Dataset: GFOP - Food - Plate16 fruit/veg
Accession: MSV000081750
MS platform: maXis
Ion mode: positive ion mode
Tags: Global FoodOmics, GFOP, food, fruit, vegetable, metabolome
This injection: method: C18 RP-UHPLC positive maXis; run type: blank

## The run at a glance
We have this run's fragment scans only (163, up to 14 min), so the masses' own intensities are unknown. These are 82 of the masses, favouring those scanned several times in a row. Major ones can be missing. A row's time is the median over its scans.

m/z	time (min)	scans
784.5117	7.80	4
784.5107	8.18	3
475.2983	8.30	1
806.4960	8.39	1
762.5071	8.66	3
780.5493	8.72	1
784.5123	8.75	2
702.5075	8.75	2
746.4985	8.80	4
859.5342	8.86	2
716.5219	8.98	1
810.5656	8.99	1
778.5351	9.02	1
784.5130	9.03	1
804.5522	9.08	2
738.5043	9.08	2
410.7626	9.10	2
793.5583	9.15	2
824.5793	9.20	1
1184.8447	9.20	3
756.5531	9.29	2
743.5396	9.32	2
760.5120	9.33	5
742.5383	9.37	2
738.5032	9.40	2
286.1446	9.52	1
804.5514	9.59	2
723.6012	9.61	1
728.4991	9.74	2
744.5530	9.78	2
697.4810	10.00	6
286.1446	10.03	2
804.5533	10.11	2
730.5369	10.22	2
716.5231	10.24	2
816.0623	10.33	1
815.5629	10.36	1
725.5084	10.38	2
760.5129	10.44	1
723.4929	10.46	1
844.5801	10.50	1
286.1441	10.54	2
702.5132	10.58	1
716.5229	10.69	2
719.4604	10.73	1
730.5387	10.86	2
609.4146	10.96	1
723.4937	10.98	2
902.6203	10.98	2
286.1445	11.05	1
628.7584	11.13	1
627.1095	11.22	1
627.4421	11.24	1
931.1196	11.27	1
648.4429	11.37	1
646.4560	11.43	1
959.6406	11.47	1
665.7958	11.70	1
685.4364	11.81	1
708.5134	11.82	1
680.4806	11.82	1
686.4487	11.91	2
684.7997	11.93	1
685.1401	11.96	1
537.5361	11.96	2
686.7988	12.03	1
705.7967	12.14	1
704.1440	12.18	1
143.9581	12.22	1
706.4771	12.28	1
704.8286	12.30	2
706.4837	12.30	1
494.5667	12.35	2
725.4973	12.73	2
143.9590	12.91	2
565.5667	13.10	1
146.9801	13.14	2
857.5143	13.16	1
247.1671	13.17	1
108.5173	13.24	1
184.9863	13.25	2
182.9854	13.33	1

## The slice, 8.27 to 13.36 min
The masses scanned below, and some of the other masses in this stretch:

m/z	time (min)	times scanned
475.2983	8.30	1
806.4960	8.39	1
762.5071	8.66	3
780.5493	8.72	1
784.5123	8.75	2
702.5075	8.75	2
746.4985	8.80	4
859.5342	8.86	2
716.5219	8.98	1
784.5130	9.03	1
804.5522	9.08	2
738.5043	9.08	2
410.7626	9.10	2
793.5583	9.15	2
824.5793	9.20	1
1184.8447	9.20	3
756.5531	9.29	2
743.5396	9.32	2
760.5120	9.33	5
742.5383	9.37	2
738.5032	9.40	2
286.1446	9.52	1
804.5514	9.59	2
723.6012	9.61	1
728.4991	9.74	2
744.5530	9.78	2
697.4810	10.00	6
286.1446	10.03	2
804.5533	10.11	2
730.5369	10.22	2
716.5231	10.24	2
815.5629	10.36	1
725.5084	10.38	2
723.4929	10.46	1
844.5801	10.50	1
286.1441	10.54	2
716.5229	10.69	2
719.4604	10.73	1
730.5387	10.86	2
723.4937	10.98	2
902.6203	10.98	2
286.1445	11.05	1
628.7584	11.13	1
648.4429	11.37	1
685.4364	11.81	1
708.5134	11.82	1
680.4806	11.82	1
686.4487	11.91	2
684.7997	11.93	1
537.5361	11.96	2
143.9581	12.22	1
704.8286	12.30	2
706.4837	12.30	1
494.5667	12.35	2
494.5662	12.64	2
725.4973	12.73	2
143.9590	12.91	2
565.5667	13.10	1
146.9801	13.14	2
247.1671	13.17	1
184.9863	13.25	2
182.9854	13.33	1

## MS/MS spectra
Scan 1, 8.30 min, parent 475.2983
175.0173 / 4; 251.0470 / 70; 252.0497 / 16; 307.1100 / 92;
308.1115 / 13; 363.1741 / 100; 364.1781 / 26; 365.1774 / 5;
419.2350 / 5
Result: Likely formula C28H43O4P ([M+H]+, ion C28H44O4P+). Estimated probability 0.90.
Fragment ions: 419.2350 C24H36O4P+ loss of C4H8 | 307.1100 C16H20O4P+ | 251.0470 C12H12O4P+

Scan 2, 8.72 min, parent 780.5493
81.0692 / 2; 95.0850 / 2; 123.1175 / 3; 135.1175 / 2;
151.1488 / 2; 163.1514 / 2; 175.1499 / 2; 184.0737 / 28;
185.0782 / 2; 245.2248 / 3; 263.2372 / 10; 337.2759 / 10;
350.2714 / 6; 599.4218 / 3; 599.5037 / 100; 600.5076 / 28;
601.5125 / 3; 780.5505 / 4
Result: Likely formula C44H78NO8P ([M+H]+, ion C44H79NO8P+). Estimated probability 0.88. Class: Glycerophospholipids.
Fragment ions: 780.5505 C44H79NO8P+ (precursor) | 599.5037 C39H67O4+ | 263.2372 C18H31O+ | 184.0737 C5H15NO4P+
Possible structures for C44H78NO8P [M+H]+ (probability): PE-NMe(18:2(9Z,12Z)/20:3(5Z,8Z,11Z)), CCCCCC=CCC=CCCCCCCCC(=O)OCC(COP(=O)(O)OCCNC)OC(=O)CCCC=CCC=CCC=CCCCCCCCC 23% | PE-NMe(20:3(8Z,11Z,14Z)/18:2(9Z,12Z)), CCCCCC=CCC=CCC=CCCCCCCC(=O)OCC(COP(=O)(O)OCCNC)OC(=O)CCCCCCCC=CCC=CCCCCC 16% | something else 61%

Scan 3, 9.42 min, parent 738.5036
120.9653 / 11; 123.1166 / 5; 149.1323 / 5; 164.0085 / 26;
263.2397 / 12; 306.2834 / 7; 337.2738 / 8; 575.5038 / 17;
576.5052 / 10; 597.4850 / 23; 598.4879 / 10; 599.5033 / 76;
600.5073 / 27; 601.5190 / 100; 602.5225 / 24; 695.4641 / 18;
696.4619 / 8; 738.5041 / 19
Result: Likely formula C39H74NO8P ([M+Na]+, ion C39H74NNaO8P+). Estimated probability 0.83.
Fragment ions: 738.5041 C39H74NNaO8P+ (precursor) | 695.4641 C37H69NaO8P+ loss of C2H5N | 337.2738 C21H37O3+ | 164.0085 C2H8NNaO4P+ | 149.1323 C11H17+ | 123.1166 C9H15+

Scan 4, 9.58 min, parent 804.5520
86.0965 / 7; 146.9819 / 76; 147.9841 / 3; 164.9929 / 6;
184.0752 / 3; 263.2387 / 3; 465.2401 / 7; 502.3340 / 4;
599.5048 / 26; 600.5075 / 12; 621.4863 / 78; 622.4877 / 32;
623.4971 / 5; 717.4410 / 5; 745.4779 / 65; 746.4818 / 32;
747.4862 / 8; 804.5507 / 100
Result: A weak lead: PC 36:4, C44H80NO8P, [M+Na]+. Estimated probability 0.59.
Fragment ions: 804.5507 C44H80NNaO8P+ (precursor) | 745.4779 C41H71NaO8P+ loss of C3H9N | 599.5048 C39H67O4+ | 465.2401 C25H38O6P+ | 184.0752 C12H10NO+ | 164.9929 C2H7NaO5P+ | 146.9819 C2H5NaO4P+ | 86.0965 C5H12N+

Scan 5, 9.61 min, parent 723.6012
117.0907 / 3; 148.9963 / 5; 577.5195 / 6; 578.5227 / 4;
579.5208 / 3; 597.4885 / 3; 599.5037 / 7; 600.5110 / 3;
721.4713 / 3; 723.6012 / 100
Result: Likely formula C44H80N2O4 ([M+Na]+, ion C44H80N2NaO4+). This ion alone may not settle the call. Estimated probability 0.72.
Fragment ions: 723.6012 C44H80N2NaO4+ (precursor) | 597.4885 C39H65O4+ | 579.5208 C37H68N2NaO+ | 148.9963 C4H2N2NaO3+ | 117.0907 C6H13O2+

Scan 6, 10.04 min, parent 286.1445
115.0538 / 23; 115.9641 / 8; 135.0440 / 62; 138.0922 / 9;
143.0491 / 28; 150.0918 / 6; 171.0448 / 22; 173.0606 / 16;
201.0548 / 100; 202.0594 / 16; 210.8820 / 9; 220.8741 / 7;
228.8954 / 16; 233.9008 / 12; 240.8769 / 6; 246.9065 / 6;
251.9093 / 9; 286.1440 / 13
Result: The ion is C17H20NO3+. A better scan would help confirm this. Estimated probability 0.98.
Fragment ions: 286.1440 C17H20NO3+ (precursor) | 201.0548 C12H9O3+ loss of C5H11N | 171.0448 C11H7O2+ | 150.0918 C9H12NO+ | 143.0491 C10H7O+ | 138.0922 C8H12NO+ | 135.0440 C8H7O2+ | 115.0538 C9H7+

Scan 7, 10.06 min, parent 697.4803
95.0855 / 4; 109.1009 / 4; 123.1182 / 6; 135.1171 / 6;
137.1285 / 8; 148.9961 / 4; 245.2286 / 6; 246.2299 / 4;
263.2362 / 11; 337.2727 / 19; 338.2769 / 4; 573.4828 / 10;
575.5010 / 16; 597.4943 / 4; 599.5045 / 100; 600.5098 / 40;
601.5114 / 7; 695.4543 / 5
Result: A weak lead: PA 36:4, C39H69O8P, [M+H]+. Estimated probability 0.51.
Fragment ions: 599.5045 C39H67O4+ loss of H3PO4 | 575.5010 C37H67O4+ | 337.2727 C21H37O3+ | 263.2362 C18H31O+ | 135.1171 C10H15+ | 109.1009 C8H13+

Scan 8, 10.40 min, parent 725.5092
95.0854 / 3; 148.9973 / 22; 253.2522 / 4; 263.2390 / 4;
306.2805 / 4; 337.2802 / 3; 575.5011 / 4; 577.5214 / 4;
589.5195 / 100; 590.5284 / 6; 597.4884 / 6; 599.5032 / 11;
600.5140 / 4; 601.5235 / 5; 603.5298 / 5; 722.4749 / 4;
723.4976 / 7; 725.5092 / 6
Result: Best ion formula, uncertain: C39H75NaO8P+. Estimated probability 0.65.
Fragment ions: 725.5092 C39H75NaO8P+ (precursor) | 603.5298 C37H72NaO4+ | 599.5032 C37H68NaO4+ | 148.9973 C2H7NaO4P+
Possible structures for C39H75O8P [M+Na]+ (probability): 1-palmitoyl-2-oleoyl-glycero-3-phosphoethanol, CCCCCCCCC=CCCCCCCCC(=O)OC(COC(=O)CCCCCCCCCCCCCCC)COP(=O)(O)OCC 22% | CCCCCCCCC=CCCCCCCCC(=O)OCC(COP(=O)(O)OCC)OC(=O)CCCCCCCCCCCCCCC 12% | CCCCCCCC=CCCCCCCCC(=O)OC(COC(=O)CCCCCCCCCCCCCCCC)COP(=O)(O)OCC 5% | CCCCCC=CCCCCCCCC(=O)OC(COC(=O)CCCCCCCCCCCCCCCCCC)COP(=O)(O)OCC 3% | something else 58%

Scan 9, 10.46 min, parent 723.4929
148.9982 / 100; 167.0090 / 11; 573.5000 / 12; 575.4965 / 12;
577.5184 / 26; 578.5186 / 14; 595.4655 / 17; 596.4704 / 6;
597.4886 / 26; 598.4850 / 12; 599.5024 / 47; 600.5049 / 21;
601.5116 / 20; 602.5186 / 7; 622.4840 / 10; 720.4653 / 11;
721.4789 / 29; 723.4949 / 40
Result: Best ion formula, uncertain: C41H72O8P+. A better scan would help confirm this.

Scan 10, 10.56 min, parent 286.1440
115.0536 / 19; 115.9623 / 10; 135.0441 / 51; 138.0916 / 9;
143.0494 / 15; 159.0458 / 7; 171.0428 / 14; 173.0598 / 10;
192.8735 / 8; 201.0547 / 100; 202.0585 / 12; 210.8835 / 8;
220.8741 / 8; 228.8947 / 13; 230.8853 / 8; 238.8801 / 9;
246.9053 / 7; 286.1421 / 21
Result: The ion is C17H20NO3+. A better scan would help confirm this. Estimated probability 0.95.
Fragment ions: 286.1421 C17H20NO3+ (precursor) | 201.0547 C12H9O3+ loss of C5H11N | 173.0598 C11H9O2+ | 143.0494 C10H7O+ | 138.0916 C8H12NO+ | 135.0441 C8H7O2+ | 115.0536 C9H7+

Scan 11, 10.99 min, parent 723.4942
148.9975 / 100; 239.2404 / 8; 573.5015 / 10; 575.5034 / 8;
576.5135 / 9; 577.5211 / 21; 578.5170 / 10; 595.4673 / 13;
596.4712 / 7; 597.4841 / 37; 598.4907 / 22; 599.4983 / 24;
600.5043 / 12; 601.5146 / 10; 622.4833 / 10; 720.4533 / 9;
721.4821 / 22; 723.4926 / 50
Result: [M+Na]+ of C39H73O8P; a weak lead is CCCCCC=CCC=CCCCCCCCC(=O)OCC(COP(=O)(O)OCC)OC(=O)CCCCCCCCCCCCCCC or something close to it. Estimated probability 0.52.
Fragment ions: 723.4926 C39H73NaO8P+ (precursor) | 601.5146 C37H70NaO4+ | 599.4983 C37H68NaO4+ | 598.4907 C37H67NaO4+• | 577.5211 C37H69O4+ | 573.5015 C34H70O4P+ | 148.9975 C2H7NaO4P+

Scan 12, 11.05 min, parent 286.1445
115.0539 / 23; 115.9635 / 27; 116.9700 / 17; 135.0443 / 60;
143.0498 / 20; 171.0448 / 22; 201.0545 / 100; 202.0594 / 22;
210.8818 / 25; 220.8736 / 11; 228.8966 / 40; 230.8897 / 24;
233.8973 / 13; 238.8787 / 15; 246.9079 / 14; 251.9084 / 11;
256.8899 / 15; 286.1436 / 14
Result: The ion is C17H20NO3+.

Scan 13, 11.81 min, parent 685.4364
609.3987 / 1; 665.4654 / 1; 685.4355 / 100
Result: Best ion formula, uncertain: C42H63NaO4P+. This ion alone may not settle the call.

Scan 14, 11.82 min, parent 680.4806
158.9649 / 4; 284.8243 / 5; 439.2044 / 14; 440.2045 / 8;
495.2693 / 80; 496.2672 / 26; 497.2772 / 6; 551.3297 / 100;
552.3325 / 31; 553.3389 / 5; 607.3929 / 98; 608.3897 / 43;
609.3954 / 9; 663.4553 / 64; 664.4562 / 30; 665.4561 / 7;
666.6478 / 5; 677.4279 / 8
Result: Likely Tris(2,4-di-tert-butylphenyl)phosphate, CC(C)(C)c1ccc(OP(=O)(Oc2ccc(C(C)(C)C)cc2C(C)(C)C)Oc2ccc(C(C)(C)C)cc2C(C)(C)C)c(C(C)(C)C)c1 (C42H63O4P, [M+NH4]+). Estimated probability 0.80.
Fragment ions: 663.4553 C42H64O4P+ loss of NH3 | 607.3929 C38H56O4P+ loss of C4H11N | 551.3297 C34H48O4P+ | 439.2044 C26H32O4P+
Possible structures for C42H63O4P [M+NH4]+ (probability): Tris(2,4-di-tert-butylphenyl)phosphate, CC(C)(C)c1ccc(OP(=O)(Oc2ccc(C(C)(C)C)cc2C(C)(C)C)Oc2ccc(C(C)(C)C)cc2C(C)(C)C)c(C(C)(C)C)c1 80% | something else 20%

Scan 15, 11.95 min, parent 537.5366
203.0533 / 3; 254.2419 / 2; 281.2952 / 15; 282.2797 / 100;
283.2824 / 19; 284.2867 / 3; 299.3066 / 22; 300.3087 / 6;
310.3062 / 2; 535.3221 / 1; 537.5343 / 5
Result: [M+H]+ of C34H68N2O2; a weak lead is N-[2-(hexadecanoylamino)ethyl]hexadecanamide, CCCCCCCCCCCCCCCC(=O)NCCNC(=O)CCCCCCCCCCCCCCC or something close to it. Estimated probability 0.68. Class: Fatty Acyls.
Fragment ions: 537.5343 C34H69N2O2+ (precursor) | 299.3066 C18H39N2O+ | 282.2797 C18H36NO+ | 281.2952 C18H37N2+

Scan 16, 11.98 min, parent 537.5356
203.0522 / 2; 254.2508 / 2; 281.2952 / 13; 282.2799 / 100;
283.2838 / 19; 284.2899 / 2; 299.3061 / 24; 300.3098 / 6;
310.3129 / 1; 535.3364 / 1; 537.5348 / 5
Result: [M+H]+ of C34H68N2O2; a weak lead is N-[2-(hexadecanoylamino)ethyl]hexadecanamide, CCCCCCCCCCCCCCCC(=O)NCCNC(=O)CCCCCCCCCCCCCCC or something close to it. Estimated probability 0.68.
Fragment ions: 537.5348 C34H69N2O2+ (precursor) | 299.3061 C18H39N2O+ | 282.2799 C18H36NO+ | 281.2952 C18H37N2+

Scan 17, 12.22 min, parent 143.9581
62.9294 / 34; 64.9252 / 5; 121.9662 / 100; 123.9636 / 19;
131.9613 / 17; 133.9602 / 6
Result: Reads as inorganic or metal-containing ion. Estimated probability 0.80.

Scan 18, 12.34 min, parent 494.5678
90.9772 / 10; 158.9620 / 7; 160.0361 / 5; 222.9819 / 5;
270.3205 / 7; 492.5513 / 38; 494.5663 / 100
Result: Best ion formula, uncertain: C34H72N+. A better scan would help confirm this.

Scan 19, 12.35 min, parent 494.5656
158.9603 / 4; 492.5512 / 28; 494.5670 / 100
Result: Best ion formula, uncertain: C34H72N+.

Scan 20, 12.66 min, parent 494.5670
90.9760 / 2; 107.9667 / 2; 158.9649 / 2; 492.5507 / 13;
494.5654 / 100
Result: The ion is C34H72N+.

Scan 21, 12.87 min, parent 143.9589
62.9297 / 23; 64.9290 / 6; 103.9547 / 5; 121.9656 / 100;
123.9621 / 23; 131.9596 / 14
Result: Reads as inorganic or metal-containing ion. Estimated probability 0.80.

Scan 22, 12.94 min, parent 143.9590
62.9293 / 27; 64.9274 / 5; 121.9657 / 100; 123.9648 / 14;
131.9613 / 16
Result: Reads as inorganic or metal-containing ion. Estimated probability 0.80.

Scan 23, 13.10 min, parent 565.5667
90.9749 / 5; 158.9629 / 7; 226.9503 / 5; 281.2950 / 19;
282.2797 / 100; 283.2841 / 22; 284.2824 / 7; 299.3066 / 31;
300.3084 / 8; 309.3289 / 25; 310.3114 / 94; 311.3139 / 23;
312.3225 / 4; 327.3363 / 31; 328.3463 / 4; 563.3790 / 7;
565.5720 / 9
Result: [M+H]+ of C36H72N2O2; a weak lead is N-[2-(hexadecanoylamino)ethyl]octadecanamide, CCCCCCCCCCCCCCCCCC(=O)NCCNC(=O)CCCCCCCCCCCCCCC or something close to it. Estimated probability 0.63.
Fragment ions: 565.5720 C36H73N2O2+ (precursor) | 327.3363 C20H43N2O+ | 310.3114 C20H40NO+ | 299.3066 C18H39N2O+ | 282.2797 C18H36NO+ | 281.2950 C18H37N2+

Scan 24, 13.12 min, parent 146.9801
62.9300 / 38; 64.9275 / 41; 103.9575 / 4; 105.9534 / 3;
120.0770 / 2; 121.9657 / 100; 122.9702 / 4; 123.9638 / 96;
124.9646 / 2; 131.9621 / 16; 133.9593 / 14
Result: Reads as inorganic or metal-containing ion. Estimated probability 0.80.

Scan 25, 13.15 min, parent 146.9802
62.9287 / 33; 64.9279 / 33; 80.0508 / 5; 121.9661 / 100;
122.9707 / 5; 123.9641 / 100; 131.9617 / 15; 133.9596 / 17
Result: Reads as inorganic or metal-containing ion. Estimated probability 0.80.

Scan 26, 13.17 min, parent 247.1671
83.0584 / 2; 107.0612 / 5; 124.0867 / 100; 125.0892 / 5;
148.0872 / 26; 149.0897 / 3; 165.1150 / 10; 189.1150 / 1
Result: Best ion formula, uncertain: C12H19N6+. Estimated probability 0.74.
Fragment ions: 148.0872 C8H10N3+ loss of C4H9N3 | 124.0867 C6H10N3+ | 107.0612 C6H7N2+

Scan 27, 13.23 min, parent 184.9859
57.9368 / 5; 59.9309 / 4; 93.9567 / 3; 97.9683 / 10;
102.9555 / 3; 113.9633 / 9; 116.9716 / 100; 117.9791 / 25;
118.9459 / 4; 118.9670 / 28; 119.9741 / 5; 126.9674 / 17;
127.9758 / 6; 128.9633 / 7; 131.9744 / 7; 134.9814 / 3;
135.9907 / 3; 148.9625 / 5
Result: Reads as inorganic or metal-containing ion. Estimated probability 0.80.

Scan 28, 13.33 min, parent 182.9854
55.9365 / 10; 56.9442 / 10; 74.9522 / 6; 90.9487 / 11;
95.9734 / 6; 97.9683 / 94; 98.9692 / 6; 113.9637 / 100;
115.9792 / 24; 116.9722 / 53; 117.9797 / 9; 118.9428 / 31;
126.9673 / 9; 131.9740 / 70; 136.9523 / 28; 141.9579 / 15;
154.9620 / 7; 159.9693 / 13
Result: Reads as inorganic or metal-containing ion. Estimated probability 0.80.

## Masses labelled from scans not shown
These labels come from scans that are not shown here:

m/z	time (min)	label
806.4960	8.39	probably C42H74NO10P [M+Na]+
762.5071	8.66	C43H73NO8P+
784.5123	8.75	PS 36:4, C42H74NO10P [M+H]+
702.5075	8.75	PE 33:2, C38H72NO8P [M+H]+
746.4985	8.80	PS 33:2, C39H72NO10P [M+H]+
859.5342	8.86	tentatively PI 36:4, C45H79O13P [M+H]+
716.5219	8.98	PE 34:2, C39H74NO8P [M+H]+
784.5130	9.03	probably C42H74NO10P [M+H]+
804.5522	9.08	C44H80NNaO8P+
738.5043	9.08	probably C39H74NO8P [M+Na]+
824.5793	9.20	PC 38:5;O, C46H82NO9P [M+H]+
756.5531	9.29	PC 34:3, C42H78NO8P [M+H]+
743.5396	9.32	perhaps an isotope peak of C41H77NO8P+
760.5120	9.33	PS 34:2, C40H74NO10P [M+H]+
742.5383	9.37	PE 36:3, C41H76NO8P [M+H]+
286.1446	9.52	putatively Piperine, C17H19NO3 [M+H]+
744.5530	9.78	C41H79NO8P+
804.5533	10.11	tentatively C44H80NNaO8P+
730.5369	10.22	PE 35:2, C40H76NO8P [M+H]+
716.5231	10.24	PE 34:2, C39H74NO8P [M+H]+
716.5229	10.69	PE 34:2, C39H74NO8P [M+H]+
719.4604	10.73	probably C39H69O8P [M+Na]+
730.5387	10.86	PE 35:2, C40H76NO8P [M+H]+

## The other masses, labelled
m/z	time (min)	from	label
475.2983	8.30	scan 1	probably C28H43O4P [M+H]+
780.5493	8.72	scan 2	probably C44H78NO8P [M+H]+
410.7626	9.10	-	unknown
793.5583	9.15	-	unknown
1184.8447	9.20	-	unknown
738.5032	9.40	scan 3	probably C39H74NO8P [M+Na]+
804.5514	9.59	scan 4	tentatively PC 36:4, C44H80NO8P [M+Na]+
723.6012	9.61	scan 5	probably C44H80N2O4 [M+Na]+
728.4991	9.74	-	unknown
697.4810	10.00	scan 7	tentatively PA 36:4, C39H69O8P [M+H]+
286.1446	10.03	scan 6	probably C17H20NO3+
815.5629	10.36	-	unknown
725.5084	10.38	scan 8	tentatively C39H75NaO8P+
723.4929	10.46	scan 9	tentatively C41H72O8P+
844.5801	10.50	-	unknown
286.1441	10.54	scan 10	probably C17H20NO3+
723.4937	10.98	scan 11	tentatively CCCCCC=CCC=CCCCCCCCC(=O)OCC(COP(=O)(O)OCC)OC(=O)CCCCCCCCCCCCCCC or an isomer, C39H73O8P [M+Na]+
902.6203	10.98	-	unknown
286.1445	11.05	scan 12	probably C17H20NO3+
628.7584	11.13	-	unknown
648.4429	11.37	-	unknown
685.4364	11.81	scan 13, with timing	probably [M+Na]+ of the molecule that gives 680.4806 (likely Tris(2,4-di-tert-butylphenyl)phosphate), usually a lab contaminant
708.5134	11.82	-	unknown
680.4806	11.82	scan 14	likely Tris(2,4-di-tert-butylphenyl)phosphate, C42H63O4P [M+NH4]+, usually a lab contaminant
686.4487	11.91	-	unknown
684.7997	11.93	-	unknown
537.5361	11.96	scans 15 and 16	tentatively N-[2-(hexadecanoylamino)ethyl]hexadecanamide or an isomer, C34H68N2O2 [M+H]+, usually a lab contaminant
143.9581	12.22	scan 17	probably an inorganic or metal-containing ion
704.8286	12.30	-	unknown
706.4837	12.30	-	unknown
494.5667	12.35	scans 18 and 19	tentatively C34H72N+
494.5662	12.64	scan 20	probably C34H72N+
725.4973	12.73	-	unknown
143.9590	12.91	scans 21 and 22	probably an inorganic or metal-containing ion
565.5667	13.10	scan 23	tentatively N-[2-(hexadecanoylamino)ethyl]octadecanamide or an isomer, C36H72N2O2 [M+H]+, usually a lab contaminant
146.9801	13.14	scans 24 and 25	probably an inorganic or metal-containing ion
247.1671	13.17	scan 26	tentatively C12H19N6+
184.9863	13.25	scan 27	probably an inorganic or metal-containing ion
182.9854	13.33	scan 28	probably an inorganic or metal-containing ion

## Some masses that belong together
- At 11.82 min, 2 masses probably come from one molecule, likely Tris(2,4-di-tert-butylphenyl)phosphate (C42H63O4P), usually a lab contaminant: 680.4806 [M+NH4]+ and 685.4364 [M+Na]+.